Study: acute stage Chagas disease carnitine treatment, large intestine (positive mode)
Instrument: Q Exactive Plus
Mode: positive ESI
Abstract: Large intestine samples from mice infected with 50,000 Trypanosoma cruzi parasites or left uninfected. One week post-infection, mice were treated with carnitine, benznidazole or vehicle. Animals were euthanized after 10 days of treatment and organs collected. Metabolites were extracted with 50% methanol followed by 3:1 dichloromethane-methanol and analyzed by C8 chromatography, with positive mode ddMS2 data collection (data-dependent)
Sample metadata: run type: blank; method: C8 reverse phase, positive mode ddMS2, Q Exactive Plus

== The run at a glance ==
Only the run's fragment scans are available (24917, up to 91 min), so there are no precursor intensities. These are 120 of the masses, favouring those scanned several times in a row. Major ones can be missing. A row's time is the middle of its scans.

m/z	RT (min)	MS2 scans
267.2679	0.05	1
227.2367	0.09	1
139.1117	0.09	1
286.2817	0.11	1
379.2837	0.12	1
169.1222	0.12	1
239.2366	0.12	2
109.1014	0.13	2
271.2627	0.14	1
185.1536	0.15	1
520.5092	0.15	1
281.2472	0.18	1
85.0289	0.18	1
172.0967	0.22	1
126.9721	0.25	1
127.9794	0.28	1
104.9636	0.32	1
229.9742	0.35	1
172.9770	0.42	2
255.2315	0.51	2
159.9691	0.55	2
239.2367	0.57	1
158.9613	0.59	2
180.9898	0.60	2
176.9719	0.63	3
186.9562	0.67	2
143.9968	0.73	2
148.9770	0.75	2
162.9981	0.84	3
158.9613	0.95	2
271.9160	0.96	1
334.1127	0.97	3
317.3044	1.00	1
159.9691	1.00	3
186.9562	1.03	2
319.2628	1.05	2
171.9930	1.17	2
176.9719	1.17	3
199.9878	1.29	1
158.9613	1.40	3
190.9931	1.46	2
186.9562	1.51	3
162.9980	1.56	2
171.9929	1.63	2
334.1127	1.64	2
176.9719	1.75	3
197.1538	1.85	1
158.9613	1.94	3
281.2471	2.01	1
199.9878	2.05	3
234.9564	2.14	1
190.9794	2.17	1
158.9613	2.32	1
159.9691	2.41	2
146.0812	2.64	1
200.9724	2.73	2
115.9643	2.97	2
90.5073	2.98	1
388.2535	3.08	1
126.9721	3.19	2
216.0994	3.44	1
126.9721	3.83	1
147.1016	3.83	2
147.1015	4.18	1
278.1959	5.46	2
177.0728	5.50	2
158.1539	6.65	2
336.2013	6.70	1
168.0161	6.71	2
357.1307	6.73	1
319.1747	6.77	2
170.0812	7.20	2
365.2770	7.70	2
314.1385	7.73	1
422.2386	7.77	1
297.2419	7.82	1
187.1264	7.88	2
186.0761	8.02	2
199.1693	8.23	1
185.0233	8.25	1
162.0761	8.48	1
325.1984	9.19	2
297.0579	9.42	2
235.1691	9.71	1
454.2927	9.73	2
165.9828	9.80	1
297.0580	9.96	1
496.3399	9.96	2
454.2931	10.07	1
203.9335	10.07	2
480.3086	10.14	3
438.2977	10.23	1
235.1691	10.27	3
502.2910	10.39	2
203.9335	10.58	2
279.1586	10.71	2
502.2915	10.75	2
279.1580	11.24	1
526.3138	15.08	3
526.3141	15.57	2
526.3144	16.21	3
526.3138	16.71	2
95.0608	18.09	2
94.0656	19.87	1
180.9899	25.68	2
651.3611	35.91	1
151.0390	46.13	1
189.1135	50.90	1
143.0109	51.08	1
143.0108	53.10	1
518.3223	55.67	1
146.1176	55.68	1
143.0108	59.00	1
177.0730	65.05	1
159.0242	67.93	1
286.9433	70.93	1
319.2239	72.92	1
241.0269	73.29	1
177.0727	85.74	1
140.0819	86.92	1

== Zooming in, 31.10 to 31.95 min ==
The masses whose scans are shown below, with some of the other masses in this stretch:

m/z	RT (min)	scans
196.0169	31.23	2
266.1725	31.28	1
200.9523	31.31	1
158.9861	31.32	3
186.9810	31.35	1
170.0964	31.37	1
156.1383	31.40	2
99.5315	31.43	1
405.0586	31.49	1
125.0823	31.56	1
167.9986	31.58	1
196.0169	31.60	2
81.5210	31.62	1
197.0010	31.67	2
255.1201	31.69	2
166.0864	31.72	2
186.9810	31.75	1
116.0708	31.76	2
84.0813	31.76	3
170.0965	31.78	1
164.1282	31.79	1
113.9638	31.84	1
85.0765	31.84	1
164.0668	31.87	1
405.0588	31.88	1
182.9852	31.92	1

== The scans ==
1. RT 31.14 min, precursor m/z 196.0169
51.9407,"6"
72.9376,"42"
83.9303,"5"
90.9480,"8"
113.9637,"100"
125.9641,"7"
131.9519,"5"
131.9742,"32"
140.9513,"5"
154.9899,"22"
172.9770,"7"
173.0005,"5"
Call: Likely inorganic or metal-containing ion.

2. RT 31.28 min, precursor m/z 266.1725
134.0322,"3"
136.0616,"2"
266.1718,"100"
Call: Composition C13H25NNaO3+; not identified further. Another ion of the same compound would help confirm this.

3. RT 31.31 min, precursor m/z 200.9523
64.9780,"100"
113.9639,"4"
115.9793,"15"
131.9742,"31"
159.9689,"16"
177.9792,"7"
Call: Likely inorganic or metal-containing ion.

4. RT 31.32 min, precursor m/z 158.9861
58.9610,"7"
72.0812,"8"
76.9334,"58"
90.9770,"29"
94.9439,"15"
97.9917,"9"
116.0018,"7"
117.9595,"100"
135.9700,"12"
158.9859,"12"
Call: Likely inorganic or metal-containing ion. A better scan would help confirm this.

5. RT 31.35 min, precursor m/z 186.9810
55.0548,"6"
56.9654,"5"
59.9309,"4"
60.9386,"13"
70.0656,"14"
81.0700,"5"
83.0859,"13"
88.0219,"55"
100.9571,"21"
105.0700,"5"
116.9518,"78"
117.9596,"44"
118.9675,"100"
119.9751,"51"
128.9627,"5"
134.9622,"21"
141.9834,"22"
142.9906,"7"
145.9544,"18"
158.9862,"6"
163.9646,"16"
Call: Likely inorganic or metal-containing ion.

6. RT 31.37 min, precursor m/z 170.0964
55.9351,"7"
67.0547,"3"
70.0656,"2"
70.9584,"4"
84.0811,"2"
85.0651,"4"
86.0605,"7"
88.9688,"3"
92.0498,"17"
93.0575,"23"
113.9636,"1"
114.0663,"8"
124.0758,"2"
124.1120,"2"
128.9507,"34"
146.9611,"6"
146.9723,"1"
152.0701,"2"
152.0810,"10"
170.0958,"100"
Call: Composition C12H12N+; not identified further.

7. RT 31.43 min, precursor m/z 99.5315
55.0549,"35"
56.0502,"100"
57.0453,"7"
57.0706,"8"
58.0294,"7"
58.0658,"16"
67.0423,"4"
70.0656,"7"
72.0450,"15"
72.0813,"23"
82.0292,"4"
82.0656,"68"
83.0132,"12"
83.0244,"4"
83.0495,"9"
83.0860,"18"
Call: No confident formula. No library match.

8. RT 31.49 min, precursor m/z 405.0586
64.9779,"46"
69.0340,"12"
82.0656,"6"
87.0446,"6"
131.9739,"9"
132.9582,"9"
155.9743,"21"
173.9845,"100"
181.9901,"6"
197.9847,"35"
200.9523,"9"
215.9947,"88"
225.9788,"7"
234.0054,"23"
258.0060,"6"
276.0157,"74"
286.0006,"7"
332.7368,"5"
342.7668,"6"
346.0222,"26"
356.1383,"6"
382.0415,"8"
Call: Neutral losses: C5H7NO3 to 276.0157. Small ions: 82.0656 C5H8N+, 69.0340 C4H5O+. No confident formula. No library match.

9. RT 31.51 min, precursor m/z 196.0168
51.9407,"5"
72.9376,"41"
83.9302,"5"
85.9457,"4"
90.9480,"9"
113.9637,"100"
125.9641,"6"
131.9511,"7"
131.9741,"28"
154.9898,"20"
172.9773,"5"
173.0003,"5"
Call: Likely inorganic or metal-containing ion.

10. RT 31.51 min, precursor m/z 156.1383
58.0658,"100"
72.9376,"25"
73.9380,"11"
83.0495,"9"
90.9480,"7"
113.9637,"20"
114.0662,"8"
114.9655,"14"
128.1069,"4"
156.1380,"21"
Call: [M+H]+ of C9H17NO, probably Triacetonamine, CC1(C)CC(=O)CC(C)(C)N1. Likely class: Piperidines.
Possible structures for C9H17NO [M+H]+ (probability): Triacetonamine, CC1(C)CC(=O)CC(C)(C)N1 0.88 | not listed 0.12
Fragment ions: 156.1380 = precursor | 128.1069 = C7H14NO+ (loss of C2H4) | 83.0495 = C5H7O+ (loss of C4H11N) | 58.0658 = C3H8N+ (loss of C6H10O)

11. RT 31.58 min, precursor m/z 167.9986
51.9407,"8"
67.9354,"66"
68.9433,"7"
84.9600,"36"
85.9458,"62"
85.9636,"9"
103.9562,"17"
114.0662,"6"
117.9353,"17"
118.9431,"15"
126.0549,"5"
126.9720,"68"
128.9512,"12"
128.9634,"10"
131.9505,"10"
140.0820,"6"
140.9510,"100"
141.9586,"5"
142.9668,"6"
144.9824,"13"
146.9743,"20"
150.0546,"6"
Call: Likely inorganic or metal-containing ion.

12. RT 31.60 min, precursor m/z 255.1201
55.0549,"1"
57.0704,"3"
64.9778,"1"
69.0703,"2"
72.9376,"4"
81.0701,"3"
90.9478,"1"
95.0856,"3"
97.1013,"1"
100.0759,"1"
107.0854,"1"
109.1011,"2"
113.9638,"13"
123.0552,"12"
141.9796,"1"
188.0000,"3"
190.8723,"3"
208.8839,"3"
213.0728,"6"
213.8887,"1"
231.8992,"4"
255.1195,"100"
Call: Neutral losses: C3H6 to 213.0728. Small ions: 123.0552 C6H7N2O+, 109.1011 C8H13+, 100.0759 C5H10NO+, 97.1013 C7H13+, 95.0856 C7H11+, 81.0701 C6H9+, 69.0703 C5H9+, 57.0704 C4H9+. No confident formula. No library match.

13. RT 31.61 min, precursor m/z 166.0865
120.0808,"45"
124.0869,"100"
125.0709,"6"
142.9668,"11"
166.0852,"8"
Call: Composition C9H12NO2+; not identified further.

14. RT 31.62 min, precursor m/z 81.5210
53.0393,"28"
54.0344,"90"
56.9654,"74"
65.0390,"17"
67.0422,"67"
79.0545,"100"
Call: No confident formula. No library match.

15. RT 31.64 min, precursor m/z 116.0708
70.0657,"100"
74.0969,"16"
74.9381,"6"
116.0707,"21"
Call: [M+H]+ of C5H9NO2; probably Proline, O=C(O)C1CCCN1 or a near isomer. Likely class: Carboxylic acids and derivatives.
Possible structures for C5H9NO2 [M+H]+ (probability): Proline, O=C(O)C1CCCN1 0.40 | 2-(prop-1-enylamino)acetic acid, CC=CNCC(=O)O 0.03 | not listed 0.57
Fragment ions: 116.0707 = precursor | 70.0657 = C4H8N+ (loss of CH2O2)

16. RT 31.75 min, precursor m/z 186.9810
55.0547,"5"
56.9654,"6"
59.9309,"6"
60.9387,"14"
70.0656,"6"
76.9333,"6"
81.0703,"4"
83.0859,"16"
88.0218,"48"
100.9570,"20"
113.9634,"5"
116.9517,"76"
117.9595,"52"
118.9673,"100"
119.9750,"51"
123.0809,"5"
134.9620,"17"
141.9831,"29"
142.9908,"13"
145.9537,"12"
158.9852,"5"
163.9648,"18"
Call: Likely inorganic or metal-containing ion.

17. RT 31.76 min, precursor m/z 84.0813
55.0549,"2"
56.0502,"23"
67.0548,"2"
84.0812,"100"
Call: Neutral losses: C2H4 to 56.0502. Small ions: 67.0548 C5H7+. No confident formula. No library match.

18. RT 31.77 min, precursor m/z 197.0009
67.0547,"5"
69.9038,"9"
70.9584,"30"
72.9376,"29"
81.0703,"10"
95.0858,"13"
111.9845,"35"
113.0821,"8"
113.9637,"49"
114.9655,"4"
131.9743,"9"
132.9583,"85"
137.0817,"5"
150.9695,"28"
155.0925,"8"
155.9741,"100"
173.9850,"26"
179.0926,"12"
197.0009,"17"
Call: Likely inorganic or metal-containing ion.

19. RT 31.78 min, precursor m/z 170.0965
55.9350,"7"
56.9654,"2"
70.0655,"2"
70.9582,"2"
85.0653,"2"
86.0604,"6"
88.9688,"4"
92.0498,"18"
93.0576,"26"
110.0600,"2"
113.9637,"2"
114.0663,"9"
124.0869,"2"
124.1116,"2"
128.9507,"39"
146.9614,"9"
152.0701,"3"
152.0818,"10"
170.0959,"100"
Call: Ion formula probably C12H12N+. The call may need more than this one scan.

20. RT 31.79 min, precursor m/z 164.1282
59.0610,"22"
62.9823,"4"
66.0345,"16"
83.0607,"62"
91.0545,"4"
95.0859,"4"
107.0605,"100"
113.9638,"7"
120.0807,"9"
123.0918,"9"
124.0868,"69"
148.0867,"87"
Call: No confident formula. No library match.

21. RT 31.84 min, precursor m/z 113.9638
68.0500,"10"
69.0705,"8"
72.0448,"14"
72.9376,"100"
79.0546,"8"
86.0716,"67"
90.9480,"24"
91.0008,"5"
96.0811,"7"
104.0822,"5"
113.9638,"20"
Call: Reads as iron adduct ion (FeC2H4NO+).

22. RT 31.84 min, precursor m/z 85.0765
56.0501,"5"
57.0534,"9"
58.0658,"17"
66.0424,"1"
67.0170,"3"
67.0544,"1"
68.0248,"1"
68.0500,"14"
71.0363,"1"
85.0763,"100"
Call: Neutral losses: NH3 to 68.0500, HCN to 58.0658. Small ions: 68.0500 C4H6N+. No confident formula. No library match.

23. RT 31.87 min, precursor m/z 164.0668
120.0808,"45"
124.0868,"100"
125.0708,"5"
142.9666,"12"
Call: No confident formula. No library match.

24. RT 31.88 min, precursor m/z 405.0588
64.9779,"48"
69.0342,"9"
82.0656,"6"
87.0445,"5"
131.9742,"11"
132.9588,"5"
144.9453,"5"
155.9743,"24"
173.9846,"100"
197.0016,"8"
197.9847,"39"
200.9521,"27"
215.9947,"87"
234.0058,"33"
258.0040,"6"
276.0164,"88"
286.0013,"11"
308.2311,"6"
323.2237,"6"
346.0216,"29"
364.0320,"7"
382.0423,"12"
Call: Neutral losses: C5H7NO3 to 276.0164. Small ions: 87.0445 C4H7O2+, 82.0656 C5H8N+. No confident formula. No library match.

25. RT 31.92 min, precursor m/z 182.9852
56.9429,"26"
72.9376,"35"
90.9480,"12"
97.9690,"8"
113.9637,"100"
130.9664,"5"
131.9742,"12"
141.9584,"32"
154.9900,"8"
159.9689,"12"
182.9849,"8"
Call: Likely inorganic or metal-containing ion.

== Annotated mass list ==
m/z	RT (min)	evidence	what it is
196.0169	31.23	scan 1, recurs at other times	probably an inorganic or metal-containing ion (perhaps background, or a peak's tail)
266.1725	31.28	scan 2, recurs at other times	probably C13H25NNaO3+ (perhaps background, or a peak's tail)
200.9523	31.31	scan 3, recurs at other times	probably an inorganic or metal-containing ion (perhaps background, or a peak's tail)
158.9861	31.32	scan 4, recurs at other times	probably an inorganic or metal-containing ion (perhaps background, or a peak's tail)
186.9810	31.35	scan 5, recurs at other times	probably an inorganic or metal-containing ion (perhaps background, or a peak's tail)
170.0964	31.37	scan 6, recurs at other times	probably C12H12N+ (perhaps background, or a peak's tail)
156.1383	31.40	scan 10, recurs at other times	likely Triacetonamine, C9H17NO [M+H]+, usually a lab contaminant (perhaps background, or a peak's tail)
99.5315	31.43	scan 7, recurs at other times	unknown (perhaps background, or a peak's tail)
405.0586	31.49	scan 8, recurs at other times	unknown (perhaps background, or a peak's tail)
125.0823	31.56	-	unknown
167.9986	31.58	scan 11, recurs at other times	probably an inorganic or metal-containing ion (perhaps background, or a peak's tail)
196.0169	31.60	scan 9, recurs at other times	probably an inorganic or metal-containing ion (perhaps background, or a peak's tail)
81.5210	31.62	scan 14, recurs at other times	unknown (perhaps background, or a peak's tail)
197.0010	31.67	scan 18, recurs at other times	probably an inorganic or metal-containing ion (perhaps background, or a peak's tail)
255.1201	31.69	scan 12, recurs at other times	unknown (perhaps background, or a peak's tail)
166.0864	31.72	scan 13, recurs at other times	probably C9H12NO2+ (perhaps background, or a peak's tail)
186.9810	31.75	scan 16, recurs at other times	probably an inorganic or metal-containing ion (perhaps background, or a peak's tail)
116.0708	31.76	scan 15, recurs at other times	likely Proline or an isomer, C5H9NO2 [M+H]+ (perhaps background, or a peak's tail)
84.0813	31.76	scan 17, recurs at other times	unknown (perhaps background, or a peak's tail)
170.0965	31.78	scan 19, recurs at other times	tentatively C12H12N+ (perhaps background, or a peak's tail)
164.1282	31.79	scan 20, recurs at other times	unknown (perhaps background, or a peak's tail)
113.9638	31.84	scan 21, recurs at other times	probably an iron adduct ion (perhaps background, or a peak's tail)
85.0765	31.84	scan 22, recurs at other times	unknown (perhaps background, or a peak's tail)
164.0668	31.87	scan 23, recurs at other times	unknown (perhaps background, or a peak's tail)
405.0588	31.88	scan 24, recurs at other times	unknown (perhaps background, or a peak's tail)
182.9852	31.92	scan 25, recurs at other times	probably an inorganic or metal-containing ion (perhaps background, or a peak's tail)